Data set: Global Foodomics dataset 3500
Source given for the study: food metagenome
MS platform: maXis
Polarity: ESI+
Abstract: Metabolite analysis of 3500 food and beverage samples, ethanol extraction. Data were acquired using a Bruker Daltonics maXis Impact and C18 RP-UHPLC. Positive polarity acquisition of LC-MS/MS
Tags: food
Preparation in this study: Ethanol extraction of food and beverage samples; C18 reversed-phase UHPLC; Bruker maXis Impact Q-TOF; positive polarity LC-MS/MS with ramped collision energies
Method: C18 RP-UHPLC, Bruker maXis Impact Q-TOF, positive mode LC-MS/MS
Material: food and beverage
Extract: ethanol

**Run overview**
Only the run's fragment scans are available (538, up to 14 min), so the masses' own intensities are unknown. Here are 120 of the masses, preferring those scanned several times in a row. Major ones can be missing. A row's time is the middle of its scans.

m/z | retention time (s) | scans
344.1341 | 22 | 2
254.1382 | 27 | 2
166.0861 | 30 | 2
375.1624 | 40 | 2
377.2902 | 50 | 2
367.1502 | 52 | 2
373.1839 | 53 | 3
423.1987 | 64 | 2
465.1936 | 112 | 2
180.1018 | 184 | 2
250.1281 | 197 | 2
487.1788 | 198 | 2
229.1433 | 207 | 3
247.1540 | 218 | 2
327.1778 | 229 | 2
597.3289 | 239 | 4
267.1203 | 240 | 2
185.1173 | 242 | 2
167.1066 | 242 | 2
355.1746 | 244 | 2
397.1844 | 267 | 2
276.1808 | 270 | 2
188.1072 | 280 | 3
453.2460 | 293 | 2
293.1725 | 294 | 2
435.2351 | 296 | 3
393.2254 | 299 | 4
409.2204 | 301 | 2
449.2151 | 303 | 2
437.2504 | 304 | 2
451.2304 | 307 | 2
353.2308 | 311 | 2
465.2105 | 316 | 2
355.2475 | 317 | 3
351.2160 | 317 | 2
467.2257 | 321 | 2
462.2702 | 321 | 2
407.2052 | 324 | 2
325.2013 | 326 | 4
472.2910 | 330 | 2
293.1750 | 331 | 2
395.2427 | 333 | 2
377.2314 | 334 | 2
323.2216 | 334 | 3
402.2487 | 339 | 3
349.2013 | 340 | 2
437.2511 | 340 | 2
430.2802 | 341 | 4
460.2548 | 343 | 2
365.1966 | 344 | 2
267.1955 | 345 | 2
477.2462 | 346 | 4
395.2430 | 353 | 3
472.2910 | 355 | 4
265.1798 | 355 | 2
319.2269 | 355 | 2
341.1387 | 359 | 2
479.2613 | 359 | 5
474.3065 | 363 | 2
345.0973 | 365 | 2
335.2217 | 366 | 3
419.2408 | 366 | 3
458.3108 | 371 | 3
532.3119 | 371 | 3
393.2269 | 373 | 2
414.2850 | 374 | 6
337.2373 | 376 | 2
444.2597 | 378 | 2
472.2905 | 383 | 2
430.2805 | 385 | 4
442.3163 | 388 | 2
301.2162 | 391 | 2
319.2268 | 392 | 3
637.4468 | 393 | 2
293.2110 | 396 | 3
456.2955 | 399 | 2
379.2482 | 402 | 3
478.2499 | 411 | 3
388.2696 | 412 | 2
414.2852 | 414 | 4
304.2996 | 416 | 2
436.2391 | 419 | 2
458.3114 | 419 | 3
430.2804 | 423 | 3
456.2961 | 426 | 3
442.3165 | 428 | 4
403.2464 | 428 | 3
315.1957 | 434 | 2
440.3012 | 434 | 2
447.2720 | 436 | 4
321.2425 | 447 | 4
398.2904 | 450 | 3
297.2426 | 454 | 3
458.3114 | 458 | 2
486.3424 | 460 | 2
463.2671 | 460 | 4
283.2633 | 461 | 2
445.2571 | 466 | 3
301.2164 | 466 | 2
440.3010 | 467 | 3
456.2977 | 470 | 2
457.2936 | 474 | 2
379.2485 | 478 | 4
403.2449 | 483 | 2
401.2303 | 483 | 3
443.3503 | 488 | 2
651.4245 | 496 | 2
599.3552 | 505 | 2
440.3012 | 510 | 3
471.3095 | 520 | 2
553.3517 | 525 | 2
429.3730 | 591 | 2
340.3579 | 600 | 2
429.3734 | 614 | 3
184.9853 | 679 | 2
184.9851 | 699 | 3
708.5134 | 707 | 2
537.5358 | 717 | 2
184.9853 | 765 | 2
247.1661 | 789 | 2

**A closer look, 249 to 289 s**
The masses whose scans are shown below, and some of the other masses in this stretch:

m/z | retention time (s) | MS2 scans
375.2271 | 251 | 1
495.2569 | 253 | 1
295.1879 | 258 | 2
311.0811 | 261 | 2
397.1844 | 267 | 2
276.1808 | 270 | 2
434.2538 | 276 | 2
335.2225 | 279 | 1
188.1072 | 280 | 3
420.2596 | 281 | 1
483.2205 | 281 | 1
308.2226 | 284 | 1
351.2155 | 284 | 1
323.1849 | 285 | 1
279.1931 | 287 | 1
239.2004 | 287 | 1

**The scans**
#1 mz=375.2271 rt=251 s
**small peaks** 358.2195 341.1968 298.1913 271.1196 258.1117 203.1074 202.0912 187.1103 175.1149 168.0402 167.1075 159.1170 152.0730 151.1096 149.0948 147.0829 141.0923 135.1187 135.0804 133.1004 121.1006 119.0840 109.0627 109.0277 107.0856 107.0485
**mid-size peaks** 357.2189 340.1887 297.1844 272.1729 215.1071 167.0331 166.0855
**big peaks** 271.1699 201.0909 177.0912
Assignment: Ion formula probably C21H31N2O4+. (p = 0.56).
Assigned peaks:
  m/z 107.0485 C7H7O+
  m/z 107.0856 C8H11+
  m/z 135.0804 C9H11O+
  m/z 159.1170 C12H15+
  m/z 166.0855 C9H12NO2+
  m/z 167.0331 C8H7O4+
  m/z 177.0912 C11H13O2+
  m/z 201.0909 C13H13O2+
  m/z 203.1074 C13H15O2+
  m/z 215.1071 C14H15O2+
  m/z 258.1117 C15H16NO3+
  m/z 271.1699 C18H23O2+
  m/z 297.1844 C20H25O2+ (loss of CH6N2O2)
  m/z 340.1887 C21H26NO3+ (loss of H2O + NH3)
  m/z 357.2189 C21H29N2O3+ (loss of H2O)
Ranked candidates for C21H30N2O4 [M+H]+:
  CC(NC(=O)CC1CCC(NC(=O)C2CCC2)C(CO)O1)c1ccccc1 (19%)
  none of these (81%)

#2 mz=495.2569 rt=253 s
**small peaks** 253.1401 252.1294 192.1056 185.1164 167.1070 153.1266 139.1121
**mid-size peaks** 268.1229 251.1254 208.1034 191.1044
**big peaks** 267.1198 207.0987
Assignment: Ion C24H40NaO9+, likely [M+Na]+ of C24H40O9; structure open. (p = 0.94).
Assigned peaks:
  m/z 139.1121 C9H15O+
  m/z 167.1070 C10H15O2+
  m/z 185.1164 C10H17O3+
  m/z 191.1044 C10H16NaO2+
  m/z 207.0987 C10H16NaO3+
  m/z 251.1254 C12H20NaO4+
  m/z 267.1198 C12H20NaO5+

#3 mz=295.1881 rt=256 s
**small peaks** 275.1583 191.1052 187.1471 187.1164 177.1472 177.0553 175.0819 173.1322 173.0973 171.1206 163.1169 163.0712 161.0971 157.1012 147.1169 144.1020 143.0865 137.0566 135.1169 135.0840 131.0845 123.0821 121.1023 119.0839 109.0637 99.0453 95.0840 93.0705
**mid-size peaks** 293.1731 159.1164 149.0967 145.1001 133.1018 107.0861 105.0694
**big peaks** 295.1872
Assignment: Ion formula probably C15H28NaO4+. (p = 0.58).
Assigned peaks:
  m/z 93.0705 C7H9+
  m/z 105.0694 C8H9+
  m/z 107.0861 C8H11+
  m/z 109.0637 C7H9O+
  m/z 131.0845 C10H11+
  m/z 137.0566 C6H10NaO2+
  m/z 145.1001 C11H13+
  m/z 147.1169 C11H15+
  m/z 157.1012 C12H13+
  m/z 159.1164 C12H15+
  m/z 173.1322 C13H17+
  m/z 177.1472 C9H21O3+
  m/z 187.1471 C14H19+
  m/z 295.1872 precursor

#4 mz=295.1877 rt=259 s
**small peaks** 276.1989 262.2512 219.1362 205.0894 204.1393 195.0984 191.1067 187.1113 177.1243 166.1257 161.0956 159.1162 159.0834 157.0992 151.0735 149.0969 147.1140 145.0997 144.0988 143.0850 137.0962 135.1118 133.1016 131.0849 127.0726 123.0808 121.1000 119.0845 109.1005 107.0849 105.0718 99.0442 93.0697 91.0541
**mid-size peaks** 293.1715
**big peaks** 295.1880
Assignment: Fragments with one fitting formula: 119.0845 C9H11+, 109.1005 C8H13+, 99.0442 C5H7O2+, 93.0697 C7H9+, 91.0541 C7H7+. Possible markers: 91.0541 (benzyl or tropylium).

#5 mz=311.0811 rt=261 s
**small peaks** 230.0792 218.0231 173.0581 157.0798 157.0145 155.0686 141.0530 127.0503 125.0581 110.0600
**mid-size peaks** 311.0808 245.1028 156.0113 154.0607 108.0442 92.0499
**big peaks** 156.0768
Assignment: [M+H]+ of C12H14N4O4S, probably Sulfadimethoxine, COc1cc(NS(=O)(=O)c2ccc(N)cc2)nc(OC)n1. (p = 0.79). Class: Benzene and substituted derivatives.
Assigned peaks:
  m/z 92.0499 C6H6N+ (piece *c1ccc(N)cc1)
  m/z 108.0442 C6H6NO+
  m/z 154.0607 C6H8N3O2+ (piece *Nc1cc(OC)nc(OC)n1)
  m/z 156.0113 C6H6NO2S+ (piece *S(=O)(=O)c1ccc(N)cc1)
  m/z 156.0768 C6H10N3O2+ (piece *Nc1cc(OC)nc(OC)n1)
  m/z 218.0231 C6H8N3O4S+ (piece *S(=O)(=O)Nc1cc(OC)nc(OC)n1)
  m/z 245.1028 C12H13N4O2+ (loss of H2O2S)
  m/z 311.0808 precursor
Ranked candidates for C12H14N4O4S [M+H]+:
  Sulfadimethoxine, COc1cc(NS(=O)(=O)c2ccc(N)cc2)nc(OC)n1 (79%)
  sulphamoprine, COc1cc(OC)nc(NS(=O)(=O)c2ccc(N)cc2)n1 (9%)
  Sulfadoxine, COc1ncnc(NS(=O)(=O)c2ccc(N)cc2)c1OC (5%)
  none of these (7%)

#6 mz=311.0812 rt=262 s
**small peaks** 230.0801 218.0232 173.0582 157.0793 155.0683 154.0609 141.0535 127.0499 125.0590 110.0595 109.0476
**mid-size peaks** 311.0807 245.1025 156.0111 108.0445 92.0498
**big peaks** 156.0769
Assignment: [M+H]+ of C12H14N4O4S, probably Sulfadimethoxine, COc1cc(NS(=O)(=O)c2ccc(N)cc2)nc(OC)n1. (p = 0.79). Class: Benzene and substituted derivatives.
Assigned peaks:
  m/z 92.0498 C6H6N+ (piece *c1ccc(N)cc1)
  m/z 108.0445 C6H6NO+
  m/z 127.0499 C5H7N2O2+
  m/z 154.0609 C6H8N3O2+ (piece *Nc1cc(OC)nc(OC)n1)
  m/z 156.0111 C6H6NO2S+ (piece *S(=O)(=O)c1ccc(N)cc1)
  m/z 156.0769 C6H10N3O2+ (piece *Nc1cc(OC)nc(OC)n1)
  m/z 218.0232 C6H8N3O4S+ (piece *S(=O)(=O)Nc1cc(OC)nc(OC)n1)
  m/z 245.1025 C12H13N4O2+ (loss of H2O2S)
  m/z 311.0807 precursor
Ranked candidates for C12H14N4O4S [M+H]+:
  Sulfadimethoxine, COc1cc(NS(=O)(=O)c2ccc(N)cc2)nc(OC)n1 (79%)
  sulphamoprine, COc1cc(OC)nc(NS(=O)(=O)c2ccc(N)cc2)n1 (9%)
  Sulfadoxine, COc1ncnc(NS(=O)(=O)c2ccc(N)cc2)c1OC (5%)
  none of these (7%)

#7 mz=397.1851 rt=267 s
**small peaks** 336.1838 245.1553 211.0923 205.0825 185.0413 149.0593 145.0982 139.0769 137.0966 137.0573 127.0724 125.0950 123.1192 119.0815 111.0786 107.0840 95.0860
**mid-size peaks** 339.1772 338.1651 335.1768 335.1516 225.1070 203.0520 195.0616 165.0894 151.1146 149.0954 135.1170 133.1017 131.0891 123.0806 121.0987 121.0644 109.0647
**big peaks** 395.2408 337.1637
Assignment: Losses from the precursor: C2H4O2 to 337.1637. Fragments with one fitting formula: 137.0966 C9H13O+, 95.0860 C7H11+.

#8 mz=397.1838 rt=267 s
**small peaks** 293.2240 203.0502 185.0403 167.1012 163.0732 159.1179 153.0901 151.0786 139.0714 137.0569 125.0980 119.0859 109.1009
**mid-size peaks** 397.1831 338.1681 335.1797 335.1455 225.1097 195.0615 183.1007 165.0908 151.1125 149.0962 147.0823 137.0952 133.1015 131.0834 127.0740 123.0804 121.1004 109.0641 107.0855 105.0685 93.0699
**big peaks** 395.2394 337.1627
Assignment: Losses from the precursor: C2H4O2 to 337.1627. Fragments with one fitting formula: 119.0859 C9H11+, 109.1009 C8H13+, 107.0855 C8H11+, 93.0699 C7H9+.

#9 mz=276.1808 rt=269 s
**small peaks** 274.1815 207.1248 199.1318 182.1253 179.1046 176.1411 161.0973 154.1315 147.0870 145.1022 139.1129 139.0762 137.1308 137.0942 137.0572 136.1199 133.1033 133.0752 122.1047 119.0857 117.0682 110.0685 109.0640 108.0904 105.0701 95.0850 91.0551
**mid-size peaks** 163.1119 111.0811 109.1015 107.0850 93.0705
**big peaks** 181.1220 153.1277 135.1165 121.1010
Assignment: Ion C13H26NO5+, likely [M+NH4]+ of C13H22O5; structure open. (p = 0.97).
Assigned peaks:
  m/z 91.0551 C7H7+
  m/z 93.0705 C7H9+
  m/z 95.0850 C7H11+
  m/z 105.0701 C8H9+
  m/z 107.0850 C8H11+
  m/z 109.0640 C7H9O+
  m/z 109.1015 C8H13+
  m/z 111.0811 C7H11O+
  m/z 119.0857 C9H11+
  m/z 163.1119 C11H15O+
  m/z 181.1220 C11H17O2+
  m/z 199.1318 C11H19O3+ (loss of C2H7NO2)

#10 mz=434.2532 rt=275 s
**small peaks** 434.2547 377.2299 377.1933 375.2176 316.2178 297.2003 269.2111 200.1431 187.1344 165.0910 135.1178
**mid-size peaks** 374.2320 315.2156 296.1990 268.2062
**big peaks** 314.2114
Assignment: Ion formula probably C24H36NO6+. (p = 0.65).
Assigned peaks:
  m/z 268.2062 C19H26N+
  m/z 296.1990 C20H26NO+
  m/z 314.2114 C20H28NO2+
  m/z 374.2320 C22H32NO4+ (loss of C2H4O2)
  m/z 434.2547 precursor

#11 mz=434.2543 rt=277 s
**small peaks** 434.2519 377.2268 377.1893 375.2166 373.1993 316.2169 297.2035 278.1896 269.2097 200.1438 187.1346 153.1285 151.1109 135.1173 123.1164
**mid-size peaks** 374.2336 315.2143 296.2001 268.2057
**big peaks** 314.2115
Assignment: Ion formula probably C24H36NO6+. (p = 0.65).
Assigned peaks:
  m/z 200.1438 C14H18N+
  m/z 268.2057 C19H26N+
  m/z 296.2001 C20H26NO+
  m/z 314.2115 C20H28NO2+
  m/z 374.2336 C22H32NO4+ (loss of C2H4O2)
  m/z 375.2166 C22H31O5+ (loss of C2H5NO)
  m/z 434.2519 precursor

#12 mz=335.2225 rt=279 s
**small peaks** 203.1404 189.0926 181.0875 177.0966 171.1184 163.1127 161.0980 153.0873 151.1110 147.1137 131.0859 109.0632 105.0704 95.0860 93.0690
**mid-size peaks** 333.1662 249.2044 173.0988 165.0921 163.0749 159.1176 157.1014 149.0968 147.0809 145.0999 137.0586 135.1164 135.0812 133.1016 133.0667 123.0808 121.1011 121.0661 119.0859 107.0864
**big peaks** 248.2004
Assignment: Ion C20H31O4+, likely [M+H]+ of C20H30O4; structure open.

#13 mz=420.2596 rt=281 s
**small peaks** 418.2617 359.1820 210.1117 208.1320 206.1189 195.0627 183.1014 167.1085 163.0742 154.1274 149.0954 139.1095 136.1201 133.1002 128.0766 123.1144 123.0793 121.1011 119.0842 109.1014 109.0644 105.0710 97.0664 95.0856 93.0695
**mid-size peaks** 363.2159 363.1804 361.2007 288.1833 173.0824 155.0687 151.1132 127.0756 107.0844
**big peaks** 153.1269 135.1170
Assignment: Ion C20H38NO8+, likely [M+NH4]+ of C20H34O8; structure open. (p = 0.97).
Assigned peaks:
  m/z 93.0695 C7H9+
  m/z 95.0856 C7H11+
  m/z 107.0844 C8H11+
  m/z 109.0644 C7H9O+
  m/z 109.1014 C8H13+
  m/z 127.0756 C7H11O2+
  m/z 163.0742 C10H11O2+
  m/z 173.0824 C11H11NO+•
  m/z 183.1014 C10H15O3+
  m/z 208.1320 C12H18NO2+
  m/z 210.1117 C11H16NO3+

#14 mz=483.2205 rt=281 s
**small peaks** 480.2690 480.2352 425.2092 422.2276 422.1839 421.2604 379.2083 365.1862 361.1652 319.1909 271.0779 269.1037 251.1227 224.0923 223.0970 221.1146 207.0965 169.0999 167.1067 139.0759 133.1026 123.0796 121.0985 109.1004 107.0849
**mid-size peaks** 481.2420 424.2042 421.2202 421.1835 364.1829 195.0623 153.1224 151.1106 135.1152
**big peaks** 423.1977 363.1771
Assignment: Ion C22H36NaO10+, likely [M+Na]+ of C22H36O10; structure open. (p = 0.78).
Assigned peaks:
  m/z 107.0849 C8H11+
  m/z 109.1004 C8H13+
  m/z 139.0759 C8H11O2+
  m/z 167.1067 C10H15O2+
  m/z 169.0999 C13H13+
  m/z 195.0623 C8H12NaO4+
  m/z 221.1146 C11H18NaO3+
  m/z 223.0970 C12H15O4+
  m/z 271.0779 C10H16NaO7+
  m/z 319.1909 C19H27O4+
  m/z 361.1652 C20H25O6+
  m/z 363.1771 C18H28NaO6+
  m/z 379.2083 C19H32NaO6+
  m/z 421.2202 C21H34NaO7+ (loss of CH2O3)
  m/z 423.1977 C20H32NaO8+ (loss of C2H4O2)
  m/z 424.2042 C20H33NaO8+•

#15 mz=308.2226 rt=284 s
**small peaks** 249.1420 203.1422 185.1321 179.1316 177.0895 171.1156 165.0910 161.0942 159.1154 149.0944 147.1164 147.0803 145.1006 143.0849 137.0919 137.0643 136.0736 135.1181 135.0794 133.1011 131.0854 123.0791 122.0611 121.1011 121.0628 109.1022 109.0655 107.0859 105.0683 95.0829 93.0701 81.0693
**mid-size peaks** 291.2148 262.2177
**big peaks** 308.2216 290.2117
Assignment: Ion C18H30NO3+, likely [M+H]+ of C18H29NO3; structure open. (p = 0.90).
Assigned peaks:
  m/z 81.0693 C6H9+
  m/z 93.0701 C7H9+
  m/z 107.0859 C8H11+
  m/z 109.0655 C7H9O+
  m/z 131.0854 C10H11+
  m/z 135.0794 C9H11O+
  m/z 143.0849 C11H11+
  m/z 145.1006 C11H13+
  m/z 147.0803 C10H11O+
  m/z 147.1164 C11H15+
  m/z 165.0910 C10H13O2+
  m/z 203.1422 C14H19O+
  m/z 262.2177 C17H28NO+ (loss of CH2O2)
  m/z 290.2117 C18H28NO2+ (loss of H2O)
  m/z 308.2216 precursor

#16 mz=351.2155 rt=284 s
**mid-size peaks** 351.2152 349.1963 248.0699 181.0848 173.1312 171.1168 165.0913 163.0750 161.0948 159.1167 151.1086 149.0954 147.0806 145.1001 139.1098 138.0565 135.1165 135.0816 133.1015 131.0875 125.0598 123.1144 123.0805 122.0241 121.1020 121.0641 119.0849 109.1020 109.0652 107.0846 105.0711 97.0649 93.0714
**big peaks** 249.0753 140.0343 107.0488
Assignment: Ion formula probably C20H31O5+. (p = 0.87).
Assigned peaks:
  m/z 97.0649 C6H9O+
  m/z 107.0488 C7H7O+
  m/z 107.0846 C8H11+
  m/z 109.0652 C7H9O+
  m/z 119.0849 C9H11+
  m/z 121.0641 C8H9O+
  m/z 125.0598 C7H9O2+
  m/z 145.1001 C11H13+
  m/z 147.0806 C10H11O+
  m/z 159.1167 C12H15+
  m/z 163.0750 C10H11O2+
  m/z 165.0913 C10H13O2+
  m/z 171.1168 C13H15+
  m/z 173.1312 C13H17+
  m/z 181.0848 C10H13O3+
  m/z 351.2152 precursor

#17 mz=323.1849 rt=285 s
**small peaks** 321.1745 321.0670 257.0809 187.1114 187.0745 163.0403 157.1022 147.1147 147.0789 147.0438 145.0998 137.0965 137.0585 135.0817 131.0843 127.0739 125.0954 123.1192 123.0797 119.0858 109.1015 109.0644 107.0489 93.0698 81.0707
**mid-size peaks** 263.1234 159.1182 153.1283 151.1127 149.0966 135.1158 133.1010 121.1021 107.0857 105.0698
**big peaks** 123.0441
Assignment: Ion formula probably C18H27O5+. (p = 0.83).
Assigned peaks:
  m/z 81.0707 C6H9+
  m/z 93.0698 C7H9+
  m/z 105.0698 C8H9+
  m/z 107.0489 C7H7O+
  m/z 107.0857 C8H11+
  m/z 109.0644 C7H9O+
  m/z 109.1015 C8H13+
  m/z 119.0858 C9H11+
  m/z 123.0441 C7H7O2+
  m/z 125.0954 C8H13O+
  m/z 137.0965 C9H13O+
  m/z 147.0438 C9H7O2+
  m/z 187.1114 C13H15O+

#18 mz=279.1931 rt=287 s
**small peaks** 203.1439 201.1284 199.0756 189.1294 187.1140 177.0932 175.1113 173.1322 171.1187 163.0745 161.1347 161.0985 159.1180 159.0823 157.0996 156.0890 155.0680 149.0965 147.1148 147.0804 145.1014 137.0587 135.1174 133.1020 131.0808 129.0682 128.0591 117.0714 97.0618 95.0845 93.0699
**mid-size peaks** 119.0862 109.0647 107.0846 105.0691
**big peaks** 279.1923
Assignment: Ion formula probably C15H28NaO3+. (p = 0.51).
Assigned peaks:
  m/z 93.0699 C7H9+
  m/z 95.0845 C7H11+
  m/z 97.0618 C4H10NaO+
  m/z 105.0691 C8H9+
  m/z 107.0846 C8H11+
  m/z 109.0647 C7H9O+
  m/z 119.0862 C9H11+
  m/z 145.1014 C11H13+
  m/z 155.0680 C6H12NaO3+
  m/z 173.1322 C13H17+
  m/z 279.1923 precursor

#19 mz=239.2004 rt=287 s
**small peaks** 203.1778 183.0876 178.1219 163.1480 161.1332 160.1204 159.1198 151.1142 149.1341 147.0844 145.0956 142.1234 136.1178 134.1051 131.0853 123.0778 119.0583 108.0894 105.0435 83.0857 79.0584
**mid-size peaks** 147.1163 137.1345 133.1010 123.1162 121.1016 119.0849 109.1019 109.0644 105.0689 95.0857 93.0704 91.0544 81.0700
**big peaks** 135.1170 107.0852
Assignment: The ion is C15H27O2+. (p = 1.00).
Assigned peaks:
  m/z 81.0700 C6H9+
  m/z 83.0857 C6H11+
  m/z 91.0544 C7H7+
  m/z 93.0704 C7H9+
  m/z 95.0857 C7H11+
  m/z 105.0689 C8H9+
  m/z 107.0852 C8H11+
  m/z 109.0644 C7H9O+
  m/z 109.1019 C8H13+
  m/z 119.0849 C9H11+
  m/z 161.1332 C12H17+
  m/z 163.1480 C12H19+ (loss of C3H8O2)

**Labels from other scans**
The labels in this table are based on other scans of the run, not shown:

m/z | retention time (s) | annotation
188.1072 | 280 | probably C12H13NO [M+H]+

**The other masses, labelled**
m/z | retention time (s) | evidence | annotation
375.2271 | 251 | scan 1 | tentatively C21H31N2O4+
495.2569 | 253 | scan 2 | probably C24H40O9 [M+Na]+
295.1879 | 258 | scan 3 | tentatively C15H28NaO4+
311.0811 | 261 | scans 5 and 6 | likely Sulfadimethoxine, C12H14N4O4S [M+H]+, often an added standard
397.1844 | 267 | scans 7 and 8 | unassigned
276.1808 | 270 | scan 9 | probably C13H22O5 [M+NH4]+
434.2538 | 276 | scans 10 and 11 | tentatively C24H36NO6+
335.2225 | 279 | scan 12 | probably C20H30O4 [M+H]+
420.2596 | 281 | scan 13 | probably C20H34O8 [M+NH4]+
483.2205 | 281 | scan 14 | probably C22H36O10 [M+Na]+
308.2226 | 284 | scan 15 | probably C18H29NO3 [M+H]+
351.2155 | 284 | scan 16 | tentatively C20H31O5+
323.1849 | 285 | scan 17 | tentatively C18H27O5+
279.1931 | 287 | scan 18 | tentatively C15H28NaO3+
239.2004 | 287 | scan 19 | C15H27O2+